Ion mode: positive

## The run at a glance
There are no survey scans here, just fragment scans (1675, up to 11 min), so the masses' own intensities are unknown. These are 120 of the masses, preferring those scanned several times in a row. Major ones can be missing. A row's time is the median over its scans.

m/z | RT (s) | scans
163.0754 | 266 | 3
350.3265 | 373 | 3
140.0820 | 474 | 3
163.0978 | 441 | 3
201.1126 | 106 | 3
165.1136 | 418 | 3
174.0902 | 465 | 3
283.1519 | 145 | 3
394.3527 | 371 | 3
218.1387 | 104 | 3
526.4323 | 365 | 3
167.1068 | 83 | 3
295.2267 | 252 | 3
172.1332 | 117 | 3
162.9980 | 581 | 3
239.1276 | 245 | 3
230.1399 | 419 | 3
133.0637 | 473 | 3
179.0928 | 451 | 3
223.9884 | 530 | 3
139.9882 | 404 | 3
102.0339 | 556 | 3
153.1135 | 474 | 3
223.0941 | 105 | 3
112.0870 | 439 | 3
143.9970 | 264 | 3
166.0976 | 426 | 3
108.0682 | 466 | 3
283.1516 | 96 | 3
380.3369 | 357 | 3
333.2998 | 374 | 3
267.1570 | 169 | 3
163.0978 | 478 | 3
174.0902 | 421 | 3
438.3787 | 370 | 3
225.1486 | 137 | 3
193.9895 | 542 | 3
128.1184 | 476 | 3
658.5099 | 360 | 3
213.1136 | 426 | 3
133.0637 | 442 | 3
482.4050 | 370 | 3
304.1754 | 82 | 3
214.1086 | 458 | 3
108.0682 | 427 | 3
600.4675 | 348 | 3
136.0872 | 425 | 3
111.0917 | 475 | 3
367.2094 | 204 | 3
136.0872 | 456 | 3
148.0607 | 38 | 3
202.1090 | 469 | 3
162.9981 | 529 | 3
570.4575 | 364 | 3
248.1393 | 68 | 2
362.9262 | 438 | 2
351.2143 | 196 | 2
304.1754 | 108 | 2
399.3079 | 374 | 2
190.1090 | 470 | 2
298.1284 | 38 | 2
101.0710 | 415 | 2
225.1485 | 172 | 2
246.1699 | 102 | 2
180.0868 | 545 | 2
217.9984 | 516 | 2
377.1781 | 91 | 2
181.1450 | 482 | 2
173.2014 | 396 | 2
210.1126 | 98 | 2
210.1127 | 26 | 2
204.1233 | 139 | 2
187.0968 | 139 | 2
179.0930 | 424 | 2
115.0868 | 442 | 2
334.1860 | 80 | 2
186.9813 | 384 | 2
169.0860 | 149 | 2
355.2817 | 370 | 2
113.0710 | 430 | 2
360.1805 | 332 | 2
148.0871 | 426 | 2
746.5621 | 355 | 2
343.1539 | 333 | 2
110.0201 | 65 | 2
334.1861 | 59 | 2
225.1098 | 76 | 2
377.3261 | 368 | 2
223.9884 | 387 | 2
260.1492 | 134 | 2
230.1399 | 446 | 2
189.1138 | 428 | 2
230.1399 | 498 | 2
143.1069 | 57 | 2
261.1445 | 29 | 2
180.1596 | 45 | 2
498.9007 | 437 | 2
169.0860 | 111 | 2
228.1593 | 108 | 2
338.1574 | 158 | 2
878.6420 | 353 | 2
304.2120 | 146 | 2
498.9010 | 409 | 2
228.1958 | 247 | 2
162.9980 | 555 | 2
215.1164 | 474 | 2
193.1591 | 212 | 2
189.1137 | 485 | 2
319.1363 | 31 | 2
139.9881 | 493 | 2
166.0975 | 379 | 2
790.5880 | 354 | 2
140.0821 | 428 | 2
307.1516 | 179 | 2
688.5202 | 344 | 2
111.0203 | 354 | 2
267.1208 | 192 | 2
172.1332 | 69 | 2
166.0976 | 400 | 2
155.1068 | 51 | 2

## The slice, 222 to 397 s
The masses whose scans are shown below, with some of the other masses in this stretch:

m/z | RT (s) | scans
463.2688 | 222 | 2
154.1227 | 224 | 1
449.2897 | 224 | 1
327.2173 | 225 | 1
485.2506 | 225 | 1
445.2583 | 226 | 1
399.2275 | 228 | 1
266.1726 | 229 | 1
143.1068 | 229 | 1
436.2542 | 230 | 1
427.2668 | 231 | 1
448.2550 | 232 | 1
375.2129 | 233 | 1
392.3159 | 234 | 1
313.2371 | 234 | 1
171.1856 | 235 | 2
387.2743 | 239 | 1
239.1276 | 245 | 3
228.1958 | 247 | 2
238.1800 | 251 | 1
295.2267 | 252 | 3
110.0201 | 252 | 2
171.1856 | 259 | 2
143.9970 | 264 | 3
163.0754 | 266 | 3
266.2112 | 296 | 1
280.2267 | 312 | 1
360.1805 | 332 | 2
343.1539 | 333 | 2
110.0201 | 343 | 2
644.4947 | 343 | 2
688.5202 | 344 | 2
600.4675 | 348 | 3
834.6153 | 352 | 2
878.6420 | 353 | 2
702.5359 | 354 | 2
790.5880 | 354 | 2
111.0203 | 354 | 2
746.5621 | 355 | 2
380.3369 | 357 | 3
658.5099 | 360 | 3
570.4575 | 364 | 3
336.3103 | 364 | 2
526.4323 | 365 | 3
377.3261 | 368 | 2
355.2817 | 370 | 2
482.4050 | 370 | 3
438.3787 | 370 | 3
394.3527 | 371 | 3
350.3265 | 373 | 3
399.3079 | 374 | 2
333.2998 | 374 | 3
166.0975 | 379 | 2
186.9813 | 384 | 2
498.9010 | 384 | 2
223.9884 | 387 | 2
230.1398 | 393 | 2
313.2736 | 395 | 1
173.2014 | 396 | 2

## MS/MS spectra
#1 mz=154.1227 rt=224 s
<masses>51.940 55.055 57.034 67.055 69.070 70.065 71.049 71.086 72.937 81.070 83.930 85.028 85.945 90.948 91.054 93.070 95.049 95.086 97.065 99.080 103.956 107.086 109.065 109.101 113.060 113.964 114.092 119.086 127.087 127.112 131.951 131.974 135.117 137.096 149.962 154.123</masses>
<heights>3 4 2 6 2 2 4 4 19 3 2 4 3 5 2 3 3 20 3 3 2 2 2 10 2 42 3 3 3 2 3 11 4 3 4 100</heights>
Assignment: Best ion formula, uncertain: C9H16NO+.

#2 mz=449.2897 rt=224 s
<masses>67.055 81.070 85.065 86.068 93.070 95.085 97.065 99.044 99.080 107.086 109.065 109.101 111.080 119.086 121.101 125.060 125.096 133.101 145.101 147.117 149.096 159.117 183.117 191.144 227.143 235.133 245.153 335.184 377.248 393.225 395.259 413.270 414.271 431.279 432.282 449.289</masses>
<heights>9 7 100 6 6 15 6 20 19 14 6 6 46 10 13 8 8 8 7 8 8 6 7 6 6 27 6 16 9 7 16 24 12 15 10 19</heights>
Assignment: Composition C26H41O6+; not identified further.
Fragment ions: 449.289 precursor | 431.279 C26H39O5+ (loss of H2O) | 413.270 C26H37O4+ (loss of 2 H2O) | 395.259 C26H35O3+ (loss of 3 H2O) | 377.248 C26H33O2+ | 245.153 C16H21O2+ | 235.133 C14H19O3+ | 227.143 C16H19O+ | 191.144 C13H19O+ | 183.117 C14H15+ | 159.117 C12H15+ | 149.096 C10H13O+ | 147.117 C11H15+ | 145.101 C11H13+ | 133.101 C10H13+ | 125.096 C8H13O+ | 125.060 C7H9O2+ | 121.101 C9H13+ | 119.086 C9H11+ | 111.080 C7H11O+ | 109.101 C8H13+ | 109.065 C7H9O+ | 107.086 C8H11+ | 99.080 C6H11O+ | 99.044 C5H7O2+ | 97.065 C6H9O+ | 95.085 C7H11+ | 93.070 C7H9+ | 85.065 C5H9O+ | 81.070 C6H9+ | 67.055 C5H7+

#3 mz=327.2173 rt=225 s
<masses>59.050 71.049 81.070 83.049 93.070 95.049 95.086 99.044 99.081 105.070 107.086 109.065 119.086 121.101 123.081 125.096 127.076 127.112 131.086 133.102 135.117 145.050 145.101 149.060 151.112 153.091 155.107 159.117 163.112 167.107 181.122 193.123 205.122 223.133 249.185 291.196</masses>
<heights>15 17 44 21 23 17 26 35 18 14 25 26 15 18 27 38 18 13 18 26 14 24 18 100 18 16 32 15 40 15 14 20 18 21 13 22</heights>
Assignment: C18H31O5+; most likely C18H30O5 as [M+H]+. No structure assigned.
Fragment ions: 291.196 C18H27O3+ (loss of 2 H2O) | 249.185 C16H25O2+ (loss of C2H6O3) | 223.133 C13H19O3+ | 193.123 C12H17O2+ | 181.122 C11H17O2+ | 167.107 C10H15O2+ | 163.112 C11H15O+ | 159.117 C12H15+ | 155.107 C9H15O2+ | 153.091 C9H13O2+ | 151.112 C10H15O+ | 149.060 C9H9O2+ | 145.101 C11H13+ | 145.050 C6H9O4+ | 135.117 C10H15+ | 133.102 C10H13+ | 131.086 C10H11+ | 127.112 C8H15O+ | 127.076 C7H11O2+ | 125.096 C8H13O+ | 123.081 C8H11O+ | 121.101 C9H13+ | 119.086 C9H11+ | 109.065 C7H9O+ | 107.086 C8H11+ | 105.070 C8H9+ | 99.081 C6H11O+ | 99.044 C5H7O2+ | 95.086 C7H11+ | 95.049 C6H7O+ | 93.070 C7H9+ | 83.049 C5H7O+ | 81.070 C6H9+ | 71.049 C4H7O+ | 59.050 C3H7O+

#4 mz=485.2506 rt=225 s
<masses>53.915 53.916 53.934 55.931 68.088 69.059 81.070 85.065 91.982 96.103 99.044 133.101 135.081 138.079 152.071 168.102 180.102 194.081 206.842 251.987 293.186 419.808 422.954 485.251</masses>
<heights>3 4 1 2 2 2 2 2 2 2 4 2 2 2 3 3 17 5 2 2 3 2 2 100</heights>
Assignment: Composition C26H38NaO7+; not identified further. This ion alone may not settle the call.

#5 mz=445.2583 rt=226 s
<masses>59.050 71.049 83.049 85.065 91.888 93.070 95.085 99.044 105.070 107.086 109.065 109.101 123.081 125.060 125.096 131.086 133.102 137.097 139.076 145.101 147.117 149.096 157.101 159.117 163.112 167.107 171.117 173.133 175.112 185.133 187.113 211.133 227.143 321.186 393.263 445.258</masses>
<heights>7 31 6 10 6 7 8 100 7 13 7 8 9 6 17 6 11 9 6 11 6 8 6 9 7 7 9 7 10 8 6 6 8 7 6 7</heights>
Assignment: Composition C26H37O6+; not identified further. This scan alone may not settle the call.
Fragment ions: 445.258 precursor | 227.143 C16H19O+ | 211.133 C12H19O3+ | 187.113 C13H15O+ | 185.133 C14H17+ | 175.112 C12H15O+ | 173.133 C13H17+ | 171.117 C13H15+ | 167.107 C10H15O2+ | 163.112 C11H15O+ | 159.117 C12H15+ | 157.101 C12H13+ | 149.096 C10H13O+ | 147.117 C11H15+ | 145.101 C11H13+ | 139.076 C8H11O2+ | 137.097 C9H13O+ | 133.102 C10H13+ | 131.086 C10H11+ | 125.096 C8H13O+ | 125.060 C7H9O2+ | 123.081 C8H11O+ | 109.101 C8H13+ | 109.065 C7H9O+ | 107.086 C8H11+ | 105.070 C8H9+ | 99.044 C5H7O2+ | 95.085 C7H11+ | 93.070 C7H9+ | 85.065 C5H9O+ | 83.049 C5H7O+ | 71.049 C4H7O+ | 59.050 C3H7O+

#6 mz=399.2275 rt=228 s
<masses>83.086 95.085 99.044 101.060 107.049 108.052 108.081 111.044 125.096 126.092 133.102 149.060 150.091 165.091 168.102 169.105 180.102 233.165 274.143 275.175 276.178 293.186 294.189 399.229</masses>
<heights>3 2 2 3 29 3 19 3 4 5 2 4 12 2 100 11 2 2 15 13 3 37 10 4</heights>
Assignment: C23H31N2O4+; most likely C23H30N2O4 as [M+H]+. No structure assigned.
Fragment ions: 399.229 precursor | 293.186 C16H25N2O3+ | 275.175 C16H23N2O2+ | 168.102 C9H14NO2+ | 150.091 C9H12NO+ | 126.092 C7H12NO+ | 125.096 C8H13O+ | 108.081 C7H10N+ | 107.049 C7H7O+

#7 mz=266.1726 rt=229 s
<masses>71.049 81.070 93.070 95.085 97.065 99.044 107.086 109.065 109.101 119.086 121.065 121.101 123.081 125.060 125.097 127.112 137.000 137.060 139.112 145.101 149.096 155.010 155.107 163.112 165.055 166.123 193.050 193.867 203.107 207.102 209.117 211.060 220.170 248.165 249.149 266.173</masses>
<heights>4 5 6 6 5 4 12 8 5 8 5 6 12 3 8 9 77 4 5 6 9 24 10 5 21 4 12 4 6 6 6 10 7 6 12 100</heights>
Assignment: Fragments with one fitting formula: 155.107 C9H15O2+, 139.112 C9H15O+, 127.112 C8H15O+, 125.097 C8H13O+, 109.101 C8H13+, 99.044 C5H7O2+, 97.065 C6H9O+, 95.085 C7H11+, 81.070 C6H9+, 71.049 C4H7O+. No formula scored well. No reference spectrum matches.

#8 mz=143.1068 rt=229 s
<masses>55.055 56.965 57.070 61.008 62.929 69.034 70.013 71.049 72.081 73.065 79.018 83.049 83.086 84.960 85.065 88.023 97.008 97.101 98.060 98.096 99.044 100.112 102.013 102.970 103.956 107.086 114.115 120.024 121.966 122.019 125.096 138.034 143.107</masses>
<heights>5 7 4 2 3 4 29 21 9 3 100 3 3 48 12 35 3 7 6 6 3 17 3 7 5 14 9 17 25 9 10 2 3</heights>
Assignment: C8H15O2+; most likely C8H14O2 as [M+H]+. No structure assigned. Much of the strong signal is not assigned to this ion.

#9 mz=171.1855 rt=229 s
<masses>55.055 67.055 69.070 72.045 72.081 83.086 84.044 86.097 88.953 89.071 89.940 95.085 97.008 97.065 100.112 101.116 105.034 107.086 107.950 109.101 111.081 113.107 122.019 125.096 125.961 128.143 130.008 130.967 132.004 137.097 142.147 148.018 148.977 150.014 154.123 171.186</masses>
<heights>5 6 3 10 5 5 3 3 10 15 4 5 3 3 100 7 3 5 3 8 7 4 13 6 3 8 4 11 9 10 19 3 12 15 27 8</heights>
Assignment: C10H23N2+; most likely C10H22N2 as [M+H]+. No structure assigned.
Fragment ions: 171.186 precursor | 128.143 C8H18N+ (loss of C2H5N) | 113.107 C6H13N2+ (loss of C4H10) | 100.112 C6H14N+ (loss of C4H9N) | 83.086 C6H11+ (loss of C4H12N2) | 72.081 C4H10N+ (loss of C6H13N) | 67.055 C5H7+ | 55.055 C4H7+

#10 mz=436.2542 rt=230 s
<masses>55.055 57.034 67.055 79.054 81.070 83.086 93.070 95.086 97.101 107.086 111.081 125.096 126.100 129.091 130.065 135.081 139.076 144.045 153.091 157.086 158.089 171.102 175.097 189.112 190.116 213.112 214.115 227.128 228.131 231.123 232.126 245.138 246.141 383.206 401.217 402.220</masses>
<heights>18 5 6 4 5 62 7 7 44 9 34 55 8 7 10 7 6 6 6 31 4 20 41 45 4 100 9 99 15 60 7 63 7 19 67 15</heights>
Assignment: Best ion formula, uncertain: C20H38NO9+.
Fragment ions: 401.217 C20H33O8+ (loss of H2O + NH3) | 383.206 C20H31O7+ (loss of 2 H2O + NH3) | 245.138 C12H21O5+ | 231.123 C11H19O5+ | 227.128 C12H19O4+ | 213.112 C11H17O4+ | 189.112 C9H17O4+ | 175.097 C8H15O4+ | 171.102 C9H15O3+ | 157.086 C8H13O3+ | 153.091 C9H13O2+ | 139.076 C8H11O2+ | 135.081 C9H11O+ | 129.091 C7H13O2+ | 125.096 C8H13O+ | 111.081 C7H11O+ | 107.086 C8H11+ | 97.101 C7H13+ | 95.086 C7H11+ | 93.070 C7H9+ | 83.086 C6H11+ | 81.070 C6H9+ | 67.055 C5H7+ | 57.034 C3H5O+ | 55.055 C4H7+

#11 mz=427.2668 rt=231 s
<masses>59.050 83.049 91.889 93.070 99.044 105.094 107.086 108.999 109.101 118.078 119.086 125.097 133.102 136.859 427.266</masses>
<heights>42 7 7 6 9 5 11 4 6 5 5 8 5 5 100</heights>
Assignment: C21H40NaO7+; most likely C21H40O7 as [M+Na]+. No structure assigned. This ion alone may not settle the call.
Fragment ions: 427.266 precursor | 133.102 C10H13+ | 125.097 C8H13O+ | 119.086 C9H11+ | 118.078 C9H10+• | 109.101 C8H13+ | 107.086 C8H11+ | 99.044 C5H7O2+ | 93.070 C7H9+ | 83.049 C5H7O+ | 59.050 C3H7O+

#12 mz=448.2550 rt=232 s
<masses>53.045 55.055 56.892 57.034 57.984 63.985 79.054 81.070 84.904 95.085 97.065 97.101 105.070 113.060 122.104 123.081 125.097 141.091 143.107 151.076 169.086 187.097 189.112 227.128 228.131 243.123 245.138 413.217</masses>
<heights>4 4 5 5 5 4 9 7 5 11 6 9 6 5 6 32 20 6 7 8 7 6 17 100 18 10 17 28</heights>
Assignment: Best ion formula, uncertain: C21H38NO9+.
Fragment ions: 413.217 C21H33O8+ (loss of H2O + NH3) | 245.138 C12H21O5+ | 243.123 C12H19O5+ | 227.128 C12H19O4+ | 189.112 C9H17O4+ | 187.097 C9H15O4+ | 169.086 C9H13O3+ | 151.076 C9H11O2+ | 143.107 C8H15O2+ | 141.091 C8H13O2+ | 125.097 C8H13O+ | 123.081 C8H11O+ | 113.060 C6H9O2+ | 105.070 C8H9+ | 97.101 C7H13+ | 97.065 C6H9O+ | 95.085 C7H11+ | 81.070 C6H9+ | 79.054 C6H7+ | 57.034 C3H5O+

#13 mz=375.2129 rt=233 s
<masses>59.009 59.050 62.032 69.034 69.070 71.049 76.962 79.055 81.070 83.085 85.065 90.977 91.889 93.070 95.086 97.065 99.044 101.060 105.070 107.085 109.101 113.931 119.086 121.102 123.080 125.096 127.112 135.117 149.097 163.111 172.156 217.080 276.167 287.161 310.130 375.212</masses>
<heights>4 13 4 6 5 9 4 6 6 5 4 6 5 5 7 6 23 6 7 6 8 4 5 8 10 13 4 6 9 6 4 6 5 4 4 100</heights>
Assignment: Ranked ion formulas (unconfirmed): C17H31N2O7+ 0.56. If C17H31N2O7+: fragments: 287.161 C13H23N2O5+, 163.111 C11H15O+, 149.097 C10H13O+, 135.117 C10H15+, 127.112 C8H15O+, 125.096 C8H13O+, 123.080 C8H11O+, 121.102 C9H13+, 119.086 C9H11+, 109.101 C8H13+, 107.085 C8H11+, 105.070 C8H9+, 101.060 C5H9O2+, 99.044 C5H7O2+, 97.065 C6H9O+, 95.086 C7H11+, 93.070 C7H9+, 85.065 C5H9O+, 83.085 C6H11+, 81.070 C6H9+, 79.055 C6H7+, 71.049 C4H7O+, 69.070 C5H9+, 69.034 C4H5O+, 59.050 C3H7O+. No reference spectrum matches.

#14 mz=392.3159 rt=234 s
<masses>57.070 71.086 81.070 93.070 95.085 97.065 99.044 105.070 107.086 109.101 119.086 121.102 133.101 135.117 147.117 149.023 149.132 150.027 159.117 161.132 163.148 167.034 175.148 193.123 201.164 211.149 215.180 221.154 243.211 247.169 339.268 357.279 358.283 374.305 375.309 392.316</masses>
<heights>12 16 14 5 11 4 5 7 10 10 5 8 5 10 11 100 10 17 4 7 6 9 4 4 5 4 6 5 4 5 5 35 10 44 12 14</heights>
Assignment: [M+H]+ of C24H41NO3; a weak lead is CC(CCC(=O)O)C1CCC2C3C(O)CC4CC(N)CCC4(C)C3CCC12C or something close to it. Class: Steroids and steroid derivatives.
Fragment ions: 392.316 precursor | 374.305 C24H40NO2+ (loss of H2O) | 357.279 C24H37O2+ (loss of H2O + NH3) | 339.268 C24H35O+ (loss of 2 H2O + NH3) | 247.169 C16H23O2+ | 221.154 C14H21O2+ | 215.180 C16H23+ | 201.164 C15H21+ | 193.123 C12H17O2+ | 163.148 C12H19+ | 161.132 C12H17+ | 149.132 C11H17+ | 149.023 C8H5O3+ | 147.117 C11H15+ | 135.117 C10H15+ | 133.101 C10H13+ | 121.102 C9H13+ | 119.086 C9H11+ | 109.101 C8H13+ | 107.086 C8H11+ | 105.070 C8H9+ | 99.044 C5H7O2+ | 95.085 C7H11+ | 93.070 C7H9+ | 81.070 C6H9+ | 71.086 C5H11+ | 57.070 C4H9+
Structure candidates for C24H41NO3 [M+H]+, most likely first: CC(CCC(=O)O)C1CCC2C3C(O)CC4CC(N)CCC4(C)C3CCC12C, p=11% | CC(CCC(=O)O)C1CCC2C3CCC4CC(N)CCC4(C)C3CC(O)C12C, p=8% | none of these, p=81%

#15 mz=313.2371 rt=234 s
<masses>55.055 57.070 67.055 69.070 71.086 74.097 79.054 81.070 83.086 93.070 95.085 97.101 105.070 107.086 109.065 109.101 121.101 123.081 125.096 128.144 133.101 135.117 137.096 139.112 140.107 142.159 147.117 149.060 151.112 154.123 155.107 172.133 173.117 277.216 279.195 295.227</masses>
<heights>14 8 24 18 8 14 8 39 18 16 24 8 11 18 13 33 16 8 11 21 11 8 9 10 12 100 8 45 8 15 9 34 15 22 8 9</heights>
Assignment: C18H33O4+; most likely C18H32O4 as [M+H]+. No structure assigned.
Fragment ions: 295.227 C18H31O3+ (loss of H2O) | 279.195 C17H27O3+ | 277.216 C18H29O2+ (loss of 2 H2O) | 173.117 C9H17O3+ | 155.107 C9H15O2+ | 151.112 C10H15O+ | 149.060 C9H9O2+ | 147.117 C11H15+ | 139.112 C9H15O+ | 137.096 C9H13O+ | 135.117 C10H15+ | 133.101 C10H13+ | 125.096 C8H13O+ | 123.081 C8H11O+ | 121.101 C9H13+ | 109.101 C8H13+ | 109.065 C7H9O+ | 107.086 C8H11+ | 105.070 C8H9+ | 97.101 C7H13+ | 95.085 C7H11+ | 93.070 C7H9+ | 83.086 C6H11+ | 81.070 C6H9+ | 79.054 C6H7+ | 71.086 C5H11+ | 69.070 C5H9+ | 67.055 C5H7+ | 57.070 C4H9+ | 55.055 C4H7+

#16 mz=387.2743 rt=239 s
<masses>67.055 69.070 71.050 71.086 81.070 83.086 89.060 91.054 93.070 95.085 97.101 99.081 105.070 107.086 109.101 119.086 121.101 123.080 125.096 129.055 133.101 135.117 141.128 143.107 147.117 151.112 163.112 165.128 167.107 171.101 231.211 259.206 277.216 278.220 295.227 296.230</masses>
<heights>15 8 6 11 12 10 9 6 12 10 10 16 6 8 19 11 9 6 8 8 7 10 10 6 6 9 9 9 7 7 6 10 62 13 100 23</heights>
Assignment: C21H39O6+; most likely C21H38O6 as [M+H]+. No structure assigned.
Fragment ions: 295.227 C18H31O3+ (loss of C3H8O3) | 277.216 C18H29O2+ | 259.206 C18H27O+ | 171.101 C9H15O3+ | 167.107 C10H15O2+ | 165.128 C11H17O+ | 163.112 C11H15O+ | 151.112 C10H15O+ | 147.117 C11H15+ | 143.107 C8H15O2+ | 141.128 C9H17O+ | 135.117 C10H15+ | 133.101 C10H13+ | 129.055 C6H9O3+ | 125.096 C8H13O+ | 123.080 C8H11O+ | 121.101 C9H13+ | 119.086 C9H11+ | 109.101 C8H13+ | 107.086 C8H11+ | 105.070 C8H9+ | 99.081 C6H11O+ | 97.101 C7H13+ | 95.085 C7H11+ | 93.070 C7H9+ | 91.054 C7H7+ | 83.086 C6H11+ | 81.070 C6H9+ | 71.086 C5H11+ | 71.050 C4H7O+ | 69.070 C5H9+ | 67.055 C5H7+

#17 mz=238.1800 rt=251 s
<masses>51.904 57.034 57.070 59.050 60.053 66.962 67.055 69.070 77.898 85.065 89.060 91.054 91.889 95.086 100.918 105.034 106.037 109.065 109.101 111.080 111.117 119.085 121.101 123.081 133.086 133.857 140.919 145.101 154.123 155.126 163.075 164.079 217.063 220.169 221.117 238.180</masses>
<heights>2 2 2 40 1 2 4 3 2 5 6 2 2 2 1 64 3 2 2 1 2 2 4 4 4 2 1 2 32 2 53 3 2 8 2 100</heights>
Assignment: Composition C14H24NO2+; not identified further.
Fragment ions: 238.180 precursor | 220.169 C14H22NO+ (loss of H2O) | 154.123 C9H16NO+ (loss of C5H8O) | 123.081 C8H11O+ | 121.101 C9H13+ | 105.034 C7H5O+ | 85.065 C5H9O+ | 69.070 C5H9+ | 67.055 C5H7+ | 59.050 C3H7O+

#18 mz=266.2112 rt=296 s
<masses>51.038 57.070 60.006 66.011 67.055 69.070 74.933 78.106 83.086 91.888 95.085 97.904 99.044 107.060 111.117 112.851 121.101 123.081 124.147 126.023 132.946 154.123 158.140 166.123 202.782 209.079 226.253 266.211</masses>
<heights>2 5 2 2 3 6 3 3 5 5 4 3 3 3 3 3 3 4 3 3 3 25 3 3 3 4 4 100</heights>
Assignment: C16H28NO2+; most likely C16H27NO2 as [M+H]+. No structure assigned.
Fragment ions: 266.211 precursor | 166.123 C10H16NO+ | 154.123 C9H16NO+ | 123.081 C8H11O+ | 121.101 C9H13+ | 111.117 C8H15+ | 99.044 C5H7O2+ | 95.085 C7H11+ | 83.086 C6H11+ | 69.070 C5H9+ | 67.055 C5H7+ | 57.070 C4H9+

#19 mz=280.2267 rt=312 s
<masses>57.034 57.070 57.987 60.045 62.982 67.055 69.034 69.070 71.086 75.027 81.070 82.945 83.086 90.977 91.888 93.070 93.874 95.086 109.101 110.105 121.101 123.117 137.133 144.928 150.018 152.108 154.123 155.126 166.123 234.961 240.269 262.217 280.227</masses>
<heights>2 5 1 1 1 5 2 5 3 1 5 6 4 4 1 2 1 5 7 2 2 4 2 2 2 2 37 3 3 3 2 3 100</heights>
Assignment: Composition C17H30NO2+; not identified further.
Fragment ions: 280.227 precursor | 262.217 C17H28NO+ (loss of H2O) | 166.123 C10H16NO+ | 154.123 C9H16NO+ | 152.108 C9H14NO+ | 137.133 C10H17+ | 123.117 C9H15+ | 121.101 C9H13+ | 109.101 C8H13+ | 95.086 C7H11+ | 93.070 C7H9+ | 83.086 C6H11+ | 81.070 C6H9+ | 71.086 C5H11+ | 69.070 C5H9+ | 69.034 C4H5O+ | 67.055 C5H7+ | 57.070 C4H9+ | 57.034 C3H5O+

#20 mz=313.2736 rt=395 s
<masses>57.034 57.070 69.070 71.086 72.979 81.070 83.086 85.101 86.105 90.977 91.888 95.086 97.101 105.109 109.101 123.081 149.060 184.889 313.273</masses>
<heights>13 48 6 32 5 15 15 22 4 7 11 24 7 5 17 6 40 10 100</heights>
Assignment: Composition C19H37O3+; not identified further.
Fragment ions: 313.273 precursor | 123.081 C8H11O+ | 109.101 C8H13+ | 97.101 C7H13+ | 95.086 C7H11+ | 85.101 C6H13+ | 83.086 C6H11+ | 81.070 C6H9+ | 71.086 C5H11+ | 69.070 C5H9+ | 57.070 C4H9+ | 57.034 C3H5O+

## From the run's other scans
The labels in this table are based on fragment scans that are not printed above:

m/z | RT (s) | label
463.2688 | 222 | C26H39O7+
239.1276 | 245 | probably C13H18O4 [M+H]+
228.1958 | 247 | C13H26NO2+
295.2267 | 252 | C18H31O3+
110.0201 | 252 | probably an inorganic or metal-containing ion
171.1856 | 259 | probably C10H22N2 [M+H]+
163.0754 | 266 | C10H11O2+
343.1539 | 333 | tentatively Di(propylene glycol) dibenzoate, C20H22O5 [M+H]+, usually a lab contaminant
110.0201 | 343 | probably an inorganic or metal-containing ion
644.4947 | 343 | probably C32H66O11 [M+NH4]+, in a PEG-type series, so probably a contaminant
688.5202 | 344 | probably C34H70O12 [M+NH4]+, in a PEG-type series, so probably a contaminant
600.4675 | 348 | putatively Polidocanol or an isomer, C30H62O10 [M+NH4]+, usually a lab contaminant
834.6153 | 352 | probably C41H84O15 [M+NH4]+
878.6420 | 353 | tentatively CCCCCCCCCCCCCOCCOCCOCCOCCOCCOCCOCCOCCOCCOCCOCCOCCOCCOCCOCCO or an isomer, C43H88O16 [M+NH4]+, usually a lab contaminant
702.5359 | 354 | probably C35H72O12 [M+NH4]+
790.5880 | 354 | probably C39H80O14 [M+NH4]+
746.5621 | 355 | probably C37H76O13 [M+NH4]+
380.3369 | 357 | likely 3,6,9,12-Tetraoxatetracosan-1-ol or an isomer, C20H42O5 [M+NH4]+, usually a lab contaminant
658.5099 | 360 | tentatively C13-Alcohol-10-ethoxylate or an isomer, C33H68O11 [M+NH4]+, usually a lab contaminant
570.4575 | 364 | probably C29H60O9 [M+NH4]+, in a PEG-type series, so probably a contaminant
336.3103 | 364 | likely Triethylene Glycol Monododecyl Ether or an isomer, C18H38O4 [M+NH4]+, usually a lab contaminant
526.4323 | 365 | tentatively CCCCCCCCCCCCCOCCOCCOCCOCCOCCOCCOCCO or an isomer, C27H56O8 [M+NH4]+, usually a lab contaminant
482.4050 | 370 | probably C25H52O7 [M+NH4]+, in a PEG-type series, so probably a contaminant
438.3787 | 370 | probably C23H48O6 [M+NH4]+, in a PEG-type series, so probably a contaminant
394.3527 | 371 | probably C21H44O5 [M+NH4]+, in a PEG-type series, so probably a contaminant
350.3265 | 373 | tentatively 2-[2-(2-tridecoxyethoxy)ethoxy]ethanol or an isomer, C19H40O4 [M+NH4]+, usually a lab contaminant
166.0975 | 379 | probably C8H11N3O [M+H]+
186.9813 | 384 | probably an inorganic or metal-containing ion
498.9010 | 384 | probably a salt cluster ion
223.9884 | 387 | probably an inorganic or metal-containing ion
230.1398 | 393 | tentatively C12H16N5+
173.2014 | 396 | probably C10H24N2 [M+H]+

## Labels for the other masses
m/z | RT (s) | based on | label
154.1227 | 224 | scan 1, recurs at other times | tentatively C9H16NO+ (perhaps background, or a peak's tail)
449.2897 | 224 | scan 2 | C26H41O6+
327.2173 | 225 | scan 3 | probably C18H30O5 [M+H]+
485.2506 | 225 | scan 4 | probably C26H38NaO7+
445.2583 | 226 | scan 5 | probably C26H37O6+
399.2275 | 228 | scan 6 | probably C23H30N2O4 [M+H]+
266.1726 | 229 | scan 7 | not assigned
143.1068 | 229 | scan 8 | probably C8H14O2 [M+H]+ (the spectrum may be mixed)
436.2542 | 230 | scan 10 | tentatively C20H38NO9+
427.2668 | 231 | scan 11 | probably C21H40O7 [M+Na]+
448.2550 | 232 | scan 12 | tentatively C21H38NO9+
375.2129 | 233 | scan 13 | not assigned
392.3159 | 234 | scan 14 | tentatively CC(CCC(=O)O)C1CCC2C3C(O)CC4CC(N)CCC4(C)C3CCC12C or an isomer, C24H41NO3 [M+H]+
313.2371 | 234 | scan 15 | probably C18H32O4 [M+H]+
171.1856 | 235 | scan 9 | probably C10H22N2 [M+H]+
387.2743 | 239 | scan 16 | probably C21H38O6 [M+H]+
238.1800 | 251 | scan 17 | C14H24NO2+
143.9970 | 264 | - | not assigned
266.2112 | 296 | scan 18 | probably C16H27NO2 [M+H]+
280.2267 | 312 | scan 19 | C17H30NO2+
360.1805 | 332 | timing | probably [M+NH4]+ of the molecule that gives 343.1539 (tentatively Di(propylene glycol) dibenzoate), usually a lab contaminant
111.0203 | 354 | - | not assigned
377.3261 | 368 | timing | probably [M+H]+ of the molecule that gives 394.3527 (C21H44O5), in a PEG-type series, so probably a contaminant
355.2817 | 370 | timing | probably [M+Na]+ of the molecule that gives 350.3265 (tentatively 2-[2-(2-tridecoxyethoxy)ethoxy]ethanol or an isomer), usually a lab contaminant
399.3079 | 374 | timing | probably [M+Na]+ of the molecule that gives 394.3527 (C21H44O5), in a PEG-type series, so probably a contaminant
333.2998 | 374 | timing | probably [M+H]+ of the molecule that gives 350.3265 (tentatively 2-[2-(2-tridecoxyethoxy)ethoxy]ethanol or an isomer), usually a lab contaminant
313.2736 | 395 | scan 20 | C19H37O3+

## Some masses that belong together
- At 333 s, 2 masses probably come from one molecule, tentatively Di(propylene glycol) dibenzoate (C20H22O5), usually a lab contaminant: 343.1539 [M+H]+ and 360.1805 [M+NH4]+.
- At 371 s, 3 masses probably come from one molecule, C21H44O5, in a PEG-type series, so probably a contaminant: 394.3527 [M+NH4]+, 377.3261 [M+H]+ and 399.3079 [M+Na]+.
- At 373 s, 3 masses probably come from one molecule, tentatively 2-[2-(2-tridecoxyethoxy)ethoxy]ethanol or an isomer (C19H40O4), usually a lab contaminant: 350.3265 [M+NH4]+, 333.2998 [M+H]+ and 355.2817 [M+Na]+.